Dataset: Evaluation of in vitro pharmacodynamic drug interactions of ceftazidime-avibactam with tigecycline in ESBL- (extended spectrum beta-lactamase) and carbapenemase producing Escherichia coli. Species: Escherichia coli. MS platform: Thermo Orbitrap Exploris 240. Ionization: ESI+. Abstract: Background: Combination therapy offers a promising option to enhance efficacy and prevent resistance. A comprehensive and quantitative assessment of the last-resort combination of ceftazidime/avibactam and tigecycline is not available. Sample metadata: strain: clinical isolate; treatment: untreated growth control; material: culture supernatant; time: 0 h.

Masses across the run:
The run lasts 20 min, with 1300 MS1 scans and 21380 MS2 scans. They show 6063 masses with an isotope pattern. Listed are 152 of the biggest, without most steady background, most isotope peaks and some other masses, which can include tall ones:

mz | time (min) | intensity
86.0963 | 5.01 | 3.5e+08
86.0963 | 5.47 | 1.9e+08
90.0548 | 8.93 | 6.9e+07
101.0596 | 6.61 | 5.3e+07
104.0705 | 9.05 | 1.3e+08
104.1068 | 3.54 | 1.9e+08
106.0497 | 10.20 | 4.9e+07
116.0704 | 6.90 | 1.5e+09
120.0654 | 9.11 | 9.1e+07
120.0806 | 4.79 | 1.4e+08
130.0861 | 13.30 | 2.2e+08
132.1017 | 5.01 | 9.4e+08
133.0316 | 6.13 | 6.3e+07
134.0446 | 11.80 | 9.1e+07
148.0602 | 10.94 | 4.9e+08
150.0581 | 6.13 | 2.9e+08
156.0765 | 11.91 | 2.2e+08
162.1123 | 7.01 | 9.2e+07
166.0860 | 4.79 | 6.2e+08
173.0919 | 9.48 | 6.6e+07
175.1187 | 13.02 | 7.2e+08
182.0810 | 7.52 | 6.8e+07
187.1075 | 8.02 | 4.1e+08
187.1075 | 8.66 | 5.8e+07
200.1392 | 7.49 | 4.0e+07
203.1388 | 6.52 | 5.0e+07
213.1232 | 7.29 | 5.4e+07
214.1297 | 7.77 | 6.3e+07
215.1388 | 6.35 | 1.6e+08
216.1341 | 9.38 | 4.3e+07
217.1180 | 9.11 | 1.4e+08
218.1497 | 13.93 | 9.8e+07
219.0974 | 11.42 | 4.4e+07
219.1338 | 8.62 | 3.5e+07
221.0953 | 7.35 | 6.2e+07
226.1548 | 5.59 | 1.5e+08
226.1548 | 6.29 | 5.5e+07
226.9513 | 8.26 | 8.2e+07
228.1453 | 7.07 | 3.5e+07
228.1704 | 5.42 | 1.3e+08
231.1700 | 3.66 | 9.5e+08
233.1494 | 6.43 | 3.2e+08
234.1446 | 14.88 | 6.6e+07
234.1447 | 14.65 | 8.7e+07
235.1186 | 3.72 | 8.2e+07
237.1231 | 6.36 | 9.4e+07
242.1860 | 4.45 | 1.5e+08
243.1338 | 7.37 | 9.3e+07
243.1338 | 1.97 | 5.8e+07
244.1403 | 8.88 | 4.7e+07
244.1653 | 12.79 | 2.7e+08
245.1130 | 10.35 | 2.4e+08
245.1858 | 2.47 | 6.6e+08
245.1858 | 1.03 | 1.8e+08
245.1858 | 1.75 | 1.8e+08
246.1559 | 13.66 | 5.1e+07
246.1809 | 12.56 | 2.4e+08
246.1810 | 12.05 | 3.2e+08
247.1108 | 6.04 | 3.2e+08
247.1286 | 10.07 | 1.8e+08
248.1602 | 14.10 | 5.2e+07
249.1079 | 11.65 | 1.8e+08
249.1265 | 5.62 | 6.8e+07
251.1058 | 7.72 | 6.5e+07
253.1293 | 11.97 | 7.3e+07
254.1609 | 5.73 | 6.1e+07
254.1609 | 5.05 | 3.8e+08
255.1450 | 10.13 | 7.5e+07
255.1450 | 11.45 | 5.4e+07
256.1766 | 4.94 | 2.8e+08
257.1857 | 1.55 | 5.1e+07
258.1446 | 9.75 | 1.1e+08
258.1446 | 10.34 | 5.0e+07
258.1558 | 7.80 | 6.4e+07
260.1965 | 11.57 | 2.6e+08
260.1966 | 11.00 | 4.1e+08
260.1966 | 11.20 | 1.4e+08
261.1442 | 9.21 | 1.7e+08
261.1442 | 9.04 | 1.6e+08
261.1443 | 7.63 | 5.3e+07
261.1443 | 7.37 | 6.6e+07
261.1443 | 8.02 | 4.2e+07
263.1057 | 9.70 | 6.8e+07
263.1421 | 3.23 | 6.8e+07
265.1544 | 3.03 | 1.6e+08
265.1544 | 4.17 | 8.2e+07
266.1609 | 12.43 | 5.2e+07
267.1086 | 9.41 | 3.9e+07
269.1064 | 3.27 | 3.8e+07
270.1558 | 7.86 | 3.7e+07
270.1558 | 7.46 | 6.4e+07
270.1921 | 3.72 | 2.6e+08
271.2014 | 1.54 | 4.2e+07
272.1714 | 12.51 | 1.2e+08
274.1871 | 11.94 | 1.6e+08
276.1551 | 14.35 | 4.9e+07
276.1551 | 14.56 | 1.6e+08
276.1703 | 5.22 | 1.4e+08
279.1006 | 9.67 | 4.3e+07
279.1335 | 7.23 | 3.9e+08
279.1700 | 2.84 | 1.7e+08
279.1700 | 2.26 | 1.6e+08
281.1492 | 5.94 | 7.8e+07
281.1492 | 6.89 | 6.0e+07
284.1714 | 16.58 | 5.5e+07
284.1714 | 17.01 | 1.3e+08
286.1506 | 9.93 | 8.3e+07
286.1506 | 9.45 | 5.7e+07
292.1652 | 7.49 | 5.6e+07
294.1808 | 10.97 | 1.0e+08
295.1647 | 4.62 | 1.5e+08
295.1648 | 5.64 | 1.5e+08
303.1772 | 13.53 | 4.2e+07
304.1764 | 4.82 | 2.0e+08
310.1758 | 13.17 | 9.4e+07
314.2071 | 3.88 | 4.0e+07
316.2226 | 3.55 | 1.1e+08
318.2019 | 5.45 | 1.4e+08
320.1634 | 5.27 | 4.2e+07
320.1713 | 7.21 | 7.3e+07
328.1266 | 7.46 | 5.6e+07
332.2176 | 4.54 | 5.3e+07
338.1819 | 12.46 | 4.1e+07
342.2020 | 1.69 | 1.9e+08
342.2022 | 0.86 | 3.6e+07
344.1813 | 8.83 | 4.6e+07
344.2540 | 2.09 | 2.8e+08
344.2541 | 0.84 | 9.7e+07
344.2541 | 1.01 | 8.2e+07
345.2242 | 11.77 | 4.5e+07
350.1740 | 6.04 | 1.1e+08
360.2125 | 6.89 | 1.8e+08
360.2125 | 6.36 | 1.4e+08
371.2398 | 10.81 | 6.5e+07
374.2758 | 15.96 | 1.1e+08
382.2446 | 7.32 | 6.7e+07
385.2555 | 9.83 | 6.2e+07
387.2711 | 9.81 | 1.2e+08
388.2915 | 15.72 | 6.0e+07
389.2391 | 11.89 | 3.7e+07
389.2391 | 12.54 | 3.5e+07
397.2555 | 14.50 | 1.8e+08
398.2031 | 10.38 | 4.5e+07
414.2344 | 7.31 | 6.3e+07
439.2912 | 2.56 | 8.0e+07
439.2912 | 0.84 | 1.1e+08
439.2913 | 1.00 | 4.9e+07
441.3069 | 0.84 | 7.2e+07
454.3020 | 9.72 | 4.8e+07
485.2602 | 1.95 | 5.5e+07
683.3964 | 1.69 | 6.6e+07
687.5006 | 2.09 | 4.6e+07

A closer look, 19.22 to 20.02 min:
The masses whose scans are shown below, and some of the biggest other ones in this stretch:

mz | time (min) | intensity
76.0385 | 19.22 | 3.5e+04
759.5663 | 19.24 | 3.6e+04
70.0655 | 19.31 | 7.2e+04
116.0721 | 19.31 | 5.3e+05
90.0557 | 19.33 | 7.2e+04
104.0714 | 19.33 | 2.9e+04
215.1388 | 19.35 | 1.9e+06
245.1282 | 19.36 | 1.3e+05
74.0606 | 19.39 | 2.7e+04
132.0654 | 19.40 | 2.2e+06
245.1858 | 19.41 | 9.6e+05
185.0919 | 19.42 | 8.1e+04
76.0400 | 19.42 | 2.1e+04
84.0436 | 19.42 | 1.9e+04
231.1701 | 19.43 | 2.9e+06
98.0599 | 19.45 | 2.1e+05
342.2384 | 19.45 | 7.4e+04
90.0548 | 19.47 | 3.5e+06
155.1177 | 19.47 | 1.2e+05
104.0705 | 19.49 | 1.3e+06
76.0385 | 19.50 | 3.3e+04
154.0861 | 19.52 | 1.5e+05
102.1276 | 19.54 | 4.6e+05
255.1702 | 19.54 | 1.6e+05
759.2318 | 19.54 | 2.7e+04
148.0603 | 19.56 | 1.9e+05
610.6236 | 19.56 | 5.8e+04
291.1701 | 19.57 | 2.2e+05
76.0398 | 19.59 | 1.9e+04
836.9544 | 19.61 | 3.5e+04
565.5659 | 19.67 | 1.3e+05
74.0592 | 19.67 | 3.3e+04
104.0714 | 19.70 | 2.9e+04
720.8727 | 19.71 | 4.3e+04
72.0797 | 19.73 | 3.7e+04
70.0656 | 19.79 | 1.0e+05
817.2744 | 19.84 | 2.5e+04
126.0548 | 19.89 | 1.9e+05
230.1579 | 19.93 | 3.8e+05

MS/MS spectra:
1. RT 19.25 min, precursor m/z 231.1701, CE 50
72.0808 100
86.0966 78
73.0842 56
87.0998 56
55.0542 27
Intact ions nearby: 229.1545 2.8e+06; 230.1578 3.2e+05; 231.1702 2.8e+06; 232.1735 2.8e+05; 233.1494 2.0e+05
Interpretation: Ion C11H23N2O3+, likely [M+H]+ of C11H22N2O3; structure open. Likely class: Carboxylic acids and derivatives.
Peaks:
  86.0966 = C5H12N+
  72.0808 = C4H10N+
  55.0542 = C4H7+
Candidates for C11H22N2O3 [M+H]+, with the chance of each:
  Valylleucine, CC(C)CC(NC(=O)C(N)C(C)C)C(=O)O, p=0.13
  ValylIsoleucine, CCC(C)C(NC(=O)C(N)C(C)C)C(=O)O, p=0.09
  something else, p=0.78

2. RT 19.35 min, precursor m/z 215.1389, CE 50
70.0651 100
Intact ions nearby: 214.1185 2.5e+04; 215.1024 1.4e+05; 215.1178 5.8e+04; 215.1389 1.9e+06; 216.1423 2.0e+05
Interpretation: Likely H-Pro-Val-OH, CC(C)C(NC(=O)C1CCCN1)C(=O)O or a close isomer (C10H18N2O3, [M+H]+). Likely class: Carboxylic acids and derivatives.
Peaks:
  70.0651 = C4H8N+

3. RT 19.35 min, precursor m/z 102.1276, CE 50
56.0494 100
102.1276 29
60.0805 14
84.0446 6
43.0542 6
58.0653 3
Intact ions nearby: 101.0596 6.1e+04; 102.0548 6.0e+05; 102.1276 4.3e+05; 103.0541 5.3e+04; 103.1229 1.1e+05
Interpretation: Ion C6H16N+, likely [M+H]+ of C6H15N; structure open. The spectrum may be mixed.

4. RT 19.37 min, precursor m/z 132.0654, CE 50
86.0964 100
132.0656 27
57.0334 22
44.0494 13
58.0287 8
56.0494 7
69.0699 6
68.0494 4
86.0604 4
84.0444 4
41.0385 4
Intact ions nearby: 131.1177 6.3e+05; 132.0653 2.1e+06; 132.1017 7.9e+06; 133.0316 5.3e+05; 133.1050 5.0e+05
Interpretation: Ion formula C5H10NO3+; adduct and structure open. Some main peaks are unassigned, so the spectrum may be mixed. The spectrum may be mixed.

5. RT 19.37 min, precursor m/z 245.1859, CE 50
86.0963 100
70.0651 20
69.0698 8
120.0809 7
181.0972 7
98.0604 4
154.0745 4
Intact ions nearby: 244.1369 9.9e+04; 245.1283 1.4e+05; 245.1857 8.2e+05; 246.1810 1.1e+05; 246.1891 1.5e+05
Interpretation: Tentatively H-Leu-Ile-OH, CCC(C)C(NC(=O)C(N)CC(C)C)C(=O)O or a related isomer (C12H24N2O3, [M+H]+). Likely class: Carboxylic acids and derivatives.
Peaks:
  120.0809 = C8H10N+
  98.0604 = C5H8NO+
  86.0963 = C5H12N+
  70.0651 = C4H8N+
  69.0698 = C5H9+

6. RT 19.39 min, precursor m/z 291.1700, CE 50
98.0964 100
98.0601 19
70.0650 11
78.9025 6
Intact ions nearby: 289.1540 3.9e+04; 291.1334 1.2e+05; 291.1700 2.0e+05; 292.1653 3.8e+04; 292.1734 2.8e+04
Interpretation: Tentatively ethyl piperidinoacetylaminobenzoate, CCOC(=O)c1ccc(NC(=O)CN2CCCCC2)cc1 or a related isomer (C16H22N2O3, [M+H]+). Likely class: Benzene and substituted derivatives.
Peaks:
  98.0964 = C6H12N+
  98.0601 = C5H8NO+
  70.0650 = C4H8N+
Candidates for C16H22N2O3 [M+H]+, with the chance of each:
  ethyl piperidinoacetylaminobenzoate, CCOC(=O)c1ccc(NC(=O)CN2CCCCC2)cc1, p=0.42
  CN1CCCCC1C(=O)NC(Cc1ccccc1)C(=O)O, p=0.05
  something else, p=0.53

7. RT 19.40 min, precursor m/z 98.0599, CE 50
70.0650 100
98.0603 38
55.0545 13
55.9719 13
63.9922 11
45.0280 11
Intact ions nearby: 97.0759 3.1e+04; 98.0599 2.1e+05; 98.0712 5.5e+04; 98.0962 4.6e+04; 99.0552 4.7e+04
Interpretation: Ion formula C5H8NO+; adduct and structure open.
Peaks:
  98.0603 = C5H8NO+ precursor
  70.0650 = C4H8N+
  55.0545 = C4H7+
Candidates, with the chance of each:
  Proline, O=C(O)C1CCCN1 as [M+H-H2O]+, p=0.29
  1-azabicyclo[2.1.1]hexan-3-one, O=C1CN2CC1C2 as [M+H]+, p=0.04
  something else, p=0.67

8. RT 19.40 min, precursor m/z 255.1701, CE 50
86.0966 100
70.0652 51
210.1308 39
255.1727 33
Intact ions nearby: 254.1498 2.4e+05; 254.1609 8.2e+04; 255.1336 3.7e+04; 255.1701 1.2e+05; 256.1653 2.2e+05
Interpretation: Best ion formula, uncertain: C13H23N2O3+.
Peaks:
  255.1727 = C13H23N2O3+ precursor
  86.0966 = C5H12N+
  70.0652 = C4H8N+

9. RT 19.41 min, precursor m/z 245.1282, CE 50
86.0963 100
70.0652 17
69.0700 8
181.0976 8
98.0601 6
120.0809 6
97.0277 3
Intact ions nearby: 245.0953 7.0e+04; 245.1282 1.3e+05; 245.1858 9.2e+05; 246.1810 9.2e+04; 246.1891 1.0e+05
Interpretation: Tentatively cyclo(L-Phe-D-Pro), O=C1NC(Cc2ccccc2)C(=O)N2CCCC12 or a related isomer (C14H16N2O2, [M+H]+). The spectrum may be mixed.
Peaks:
  181.0976 = C9H13N2O2+
  120.0809 = C8H10N+
  98.0601 = C5H8NO+
  86.0963 = C5H12N+
  70.0652 = C4H8N+
  69.0700 = C5H9+
Candidates for C14H16N2O2 [M+H]+, with the chance of each:
  cyclo(L-Phe-D-Pro), O=C1NC(Cc2ccccc2)C(=O)N2CCCC12, p=0.33
  something else, p=0.67

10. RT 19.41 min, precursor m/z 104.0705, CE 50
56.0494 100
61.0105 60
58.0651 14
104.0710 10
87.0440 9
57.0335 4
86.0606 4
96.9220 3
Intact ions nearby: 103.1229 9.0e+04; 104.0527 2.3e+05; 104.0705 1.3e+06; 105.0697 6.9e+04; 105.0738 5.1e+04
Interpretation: Ion C4H10NO2+, likely [M+H]+ of C4H9NO2; structure open.
Peaks:
  104.0710 = C4H10NO2+ precursor
  87.0440 = C4H7O2+
  86.0606 = C4H8NO+
  58.0651 = C3H8N+
  57.0335 = C3H5O+
  56.0494 = C3H6N+
Candidates for C4H9NO2 [M+H]+, with the chance of each:
  (3-aminooxetan-3-yl)methanol, NC1(CO)COC1, p=0.11
  something else, p=0.89

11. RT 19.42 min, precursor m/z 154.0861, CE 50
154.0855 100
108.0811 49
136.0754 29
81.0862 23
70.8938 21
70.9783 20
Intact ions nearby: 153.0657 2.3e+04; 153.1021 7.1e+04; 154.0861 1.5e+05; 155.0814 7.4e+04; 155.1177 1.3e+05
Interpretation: Ion C8H12NO2+, likely [M+H]+ of C8H11NO2; structure open.
Peaks:
  154.0855 = C8H12NO2+ precursor
  136.0754 = C8H10NO+
  108.0811 = C7H10N+
Candidates for C8H11NO2 [M+H]+, with the chance of each:
  2-[(2R)-pyrrolidin-2-yl]-2H-furan-5-one, O=C1C=CC(C2CCCN2)O1, p=0.07
  2-(hydroxymethyl)-3,5-dimethyl-3H-pyridin-4-one, CC1=CN=C(CO)C(C)C1=O, p=0.05
  3-amino-6a-hydroxy-3a,4,5,6-tetrahydropentalen-1-one, NC1=CC(=O)C2(O)CCCC12, p=0.04
  something else, p=0.84

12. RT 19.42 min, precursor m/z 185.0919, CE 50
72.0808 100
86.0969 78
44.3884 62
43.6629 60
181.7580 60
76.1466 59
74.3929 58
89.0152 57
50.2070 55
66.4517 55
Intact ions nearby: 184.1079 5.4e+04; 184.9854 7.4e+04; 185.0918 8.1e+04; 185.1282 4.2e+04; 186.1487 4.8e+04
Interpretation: Ion C8H13N2O3+, likely [M+H]+ of C8H12N2O3; structure open. Some main peaks are unassigned, so the spectrum may be mixed. The spectrum may be mixed.

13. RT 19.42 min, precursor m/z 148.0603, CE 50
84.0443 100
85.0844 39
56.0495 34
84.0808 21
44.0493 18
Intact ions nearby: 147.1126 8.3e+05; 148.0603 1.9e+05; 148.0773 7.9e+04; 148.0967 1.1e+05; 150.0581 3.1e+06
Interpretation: Tentatively glutamic acid, NC(CCC(=O)O)C(=O)O or a related isomer (C5H9NO4, [M+H]+). Likely class: Carboxylic acids and derivatives. The spectrum may be mixed.
Peaks:
  84.0443 = C4H6NO+
  56.0495 = C3H6N+
  44.0493 = C2H6N+
Candidates for C5H9NO4 [M+H]+, with the chance of each:
  glutamic acid, NC(CCC(=O)O)C(=O)O, p=0.49
  4-Hydroxyglutamate semialdehyde, NC(CC(O)C=O)C(=O)O, p=0.06
  2-amino-3-(3-hydroxyoxiran-2-yl)propanoic acid, NC(CC1OC1O)C(=O)O, p=0.04
  something else, p=0.41

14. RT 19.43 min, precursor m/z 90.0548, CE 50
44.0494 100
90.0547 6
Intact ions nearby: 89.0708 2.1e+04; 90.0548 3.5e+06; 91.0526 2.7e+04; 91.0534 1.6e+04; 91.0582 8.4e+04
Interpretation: [M+H]+ of C3H7NO2; best candidate, uncertain: Alanine, CC(N)C(=O)O. Likely class: Carboxylic acids and derivatives.
Peaks:
  90.0547 = C3H8NO2+ precursor
  44.0494 = C2H6N+
Candidates for C3H7NO2 [M+H]+, with the chance of each:
  Alanine, CC(N)C(=O)O, p=0.51
  Sarcosine, CNCC(=O)O, p=0.13
  something else, p=0.36

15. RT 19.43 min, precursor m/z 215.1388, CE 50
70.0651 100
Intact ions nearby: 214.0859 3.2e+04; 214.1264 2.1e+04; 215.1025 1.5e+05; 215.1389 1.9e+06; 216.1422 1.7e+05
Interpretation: Likely H-Pro-Val-OH, CC(C)C(NC(=O)C1CCCN1)C(=O)O or a close isomer (C10H18N2O3, [M+H]+). Likely class: Carboxylic acids and derivatives.
Peaks:
  70.0651 = C4H8N+

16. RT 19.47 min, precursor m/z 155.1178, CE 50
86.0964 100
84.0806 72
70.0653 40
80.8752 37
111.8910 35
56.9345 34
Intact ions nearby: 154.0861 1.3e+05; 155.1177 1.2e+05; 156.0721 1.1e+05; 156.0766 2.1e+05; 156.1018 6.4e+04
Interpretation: Ion formula C8H15N2O+; adduct and structure open.
Peaks:
  86.0964 = C5H12N+
  84.0806 = C5H10N+
  70.0653 = C4H8N+

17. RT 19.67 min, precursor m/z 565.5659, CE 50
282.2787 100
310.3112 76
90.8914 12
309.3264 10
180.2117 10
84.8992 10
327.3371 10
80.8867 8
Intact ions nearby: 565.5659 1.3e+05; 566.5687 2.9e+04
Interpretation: Ion C36H73N2O2+, likely [M+H]+ of C36H72N2O2; structure open.
Peaks:
  327.3371 = C20H43N2O+
  310.3112 = C20H40NO+
  309.3264 = C20H41N2+
  282.2787 = C18H36NO+
Candidates for C36H72N2O2 [M+H]+, with the chance of each:
  N-[2-(hexadecanoylamino)ethyl]octadecanamide, CCCCCCCCCCCCCCCCCC(=O)NCCNC(=O)CCCCCCCCCCCCCCC, p=0.54
  something else, p=0.46

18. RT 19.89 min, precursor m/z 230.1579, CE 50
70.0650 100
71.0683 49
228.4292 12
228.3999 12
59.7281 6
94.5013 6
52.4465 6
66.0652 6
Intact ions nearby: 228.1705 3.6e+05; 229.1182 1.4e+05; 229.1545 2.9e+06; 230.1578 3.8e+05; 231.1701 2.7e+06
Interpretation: Ion formula C11H21N2O3+; adduct and structure open. The selected precursor is its M+1 isotope peak.

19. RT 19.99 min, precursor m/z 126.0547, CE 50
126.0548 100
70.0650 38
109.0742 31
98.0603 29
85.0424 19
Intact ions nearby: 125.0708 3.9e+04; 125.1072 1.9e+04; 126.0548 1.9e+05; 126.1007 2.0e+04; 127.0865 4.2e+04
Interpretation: Ion formula C6H8NO2+; adduct and structure open.
Peaks:
  126.0548 = C6H8NO2+ precursor
  98.0603 = C5H8NO+
  70.0650 = C4H8N+

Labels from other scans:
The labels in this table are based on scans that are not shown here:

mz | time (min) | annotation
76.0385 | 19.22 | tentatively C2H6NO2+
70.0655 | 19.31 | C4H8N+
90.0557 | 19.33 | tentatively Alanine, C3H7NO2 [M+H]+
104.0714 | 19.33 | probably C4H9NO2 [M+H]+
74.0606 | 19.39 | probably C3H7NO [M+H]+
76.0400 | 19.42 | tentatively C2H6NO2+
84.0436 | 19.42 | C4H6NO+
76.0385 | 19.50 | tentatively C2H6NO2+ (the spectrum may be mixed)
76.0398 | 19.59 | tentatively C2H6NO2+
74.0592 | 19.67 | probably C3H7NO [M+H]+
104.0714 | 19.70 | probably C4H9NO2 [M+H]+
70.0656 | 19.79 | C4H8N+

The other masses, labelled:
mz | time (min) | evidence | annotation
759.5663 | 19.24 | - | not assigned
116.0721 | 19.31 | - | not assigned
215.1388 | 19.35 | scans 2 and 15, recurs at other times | likely H-Pro-Val-OH or an isomer, C10H18N2O3 [M+H]+ (perhaps background, or a peak's tail)
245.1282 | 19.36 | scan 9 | tentatively cyclo(L-Phe-D-Pro) or an isomer, C14H16N2O2 [M+H]+ (the spectrum may be mixed)
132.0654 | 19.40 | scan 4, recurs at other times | probably C5H10NO3+ (the spectrum may be mixed) (perhaps background, or a peak's tail)
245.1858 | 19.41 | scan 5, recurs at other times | tentatively H-Leu-Ile-OH or an isomer, C12H24N2O3 [M+H]+ (perhaps background, or a peak's tail)
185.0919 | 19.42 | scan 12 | probably C8H12N2O3 [M+H]+ (the spectrum may be mixed)
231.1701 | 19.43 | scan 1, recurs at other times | probably C11H22N2O3 [M+H]+ (perhaps background, or a peak's tail)
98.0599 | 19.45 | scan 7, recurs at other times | C5H8NO+ (perhaps background, or a peak's tail)
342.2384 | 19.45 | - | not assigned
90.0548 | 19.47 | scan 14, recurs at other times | tentatively Alanine, C3H7NO2 [M+H]+ (perhaps background, or a peak's tail)
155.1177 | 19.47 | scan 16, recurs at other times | C8H15N2O+ (perhaps background, or a peak's tail)
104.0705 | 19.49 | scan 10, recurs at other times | probably C4H9NO2 [M+H]+ (perhaps background, or a peak's tail)
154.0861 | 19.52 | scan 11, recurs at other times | probably C8H11NO2 [M+H]+ (perhaps background, or a peak's tail)
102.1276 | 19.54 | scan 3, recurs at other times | probably C6H15N [M+H]+ (the spectrum may be mixed) (perhaps background, or a peak's tail)
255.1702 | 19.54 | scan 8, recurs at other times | tentatively C13H23N2O3+ (perhaps background, or a peak's tail)
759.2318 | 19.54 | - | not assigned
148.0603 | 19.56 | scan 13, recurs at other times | tentatively glutamic acid or an isomer, C5H9NO4 [M+H]+ (the spectrum may be mixed) (perhaps background, or a peak's tail)
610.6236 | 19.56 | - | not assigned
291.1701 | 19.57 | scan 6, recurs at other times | tentatively ethyl piperidinoacetylaminobenzoate or an isomer, C16H22N2O3 [M+H]+ (perhaps background, or a peak's tail)
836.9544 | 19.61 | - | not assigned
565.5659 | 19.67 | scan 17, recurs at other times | probably C36H72N2O2 [M+H]+ (perhaps background, or a peak's tail)
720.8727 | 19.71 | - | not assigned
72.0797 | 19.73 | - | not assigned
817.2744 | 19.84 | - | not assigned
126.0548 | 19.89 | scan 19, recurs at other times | C6H8NO2+ (perhaps background, or a peak's tail)
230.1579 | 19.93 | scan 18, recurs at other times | perhaps an isotope peak of C11H21N2O3+ (perhaps background, or a peak's tail)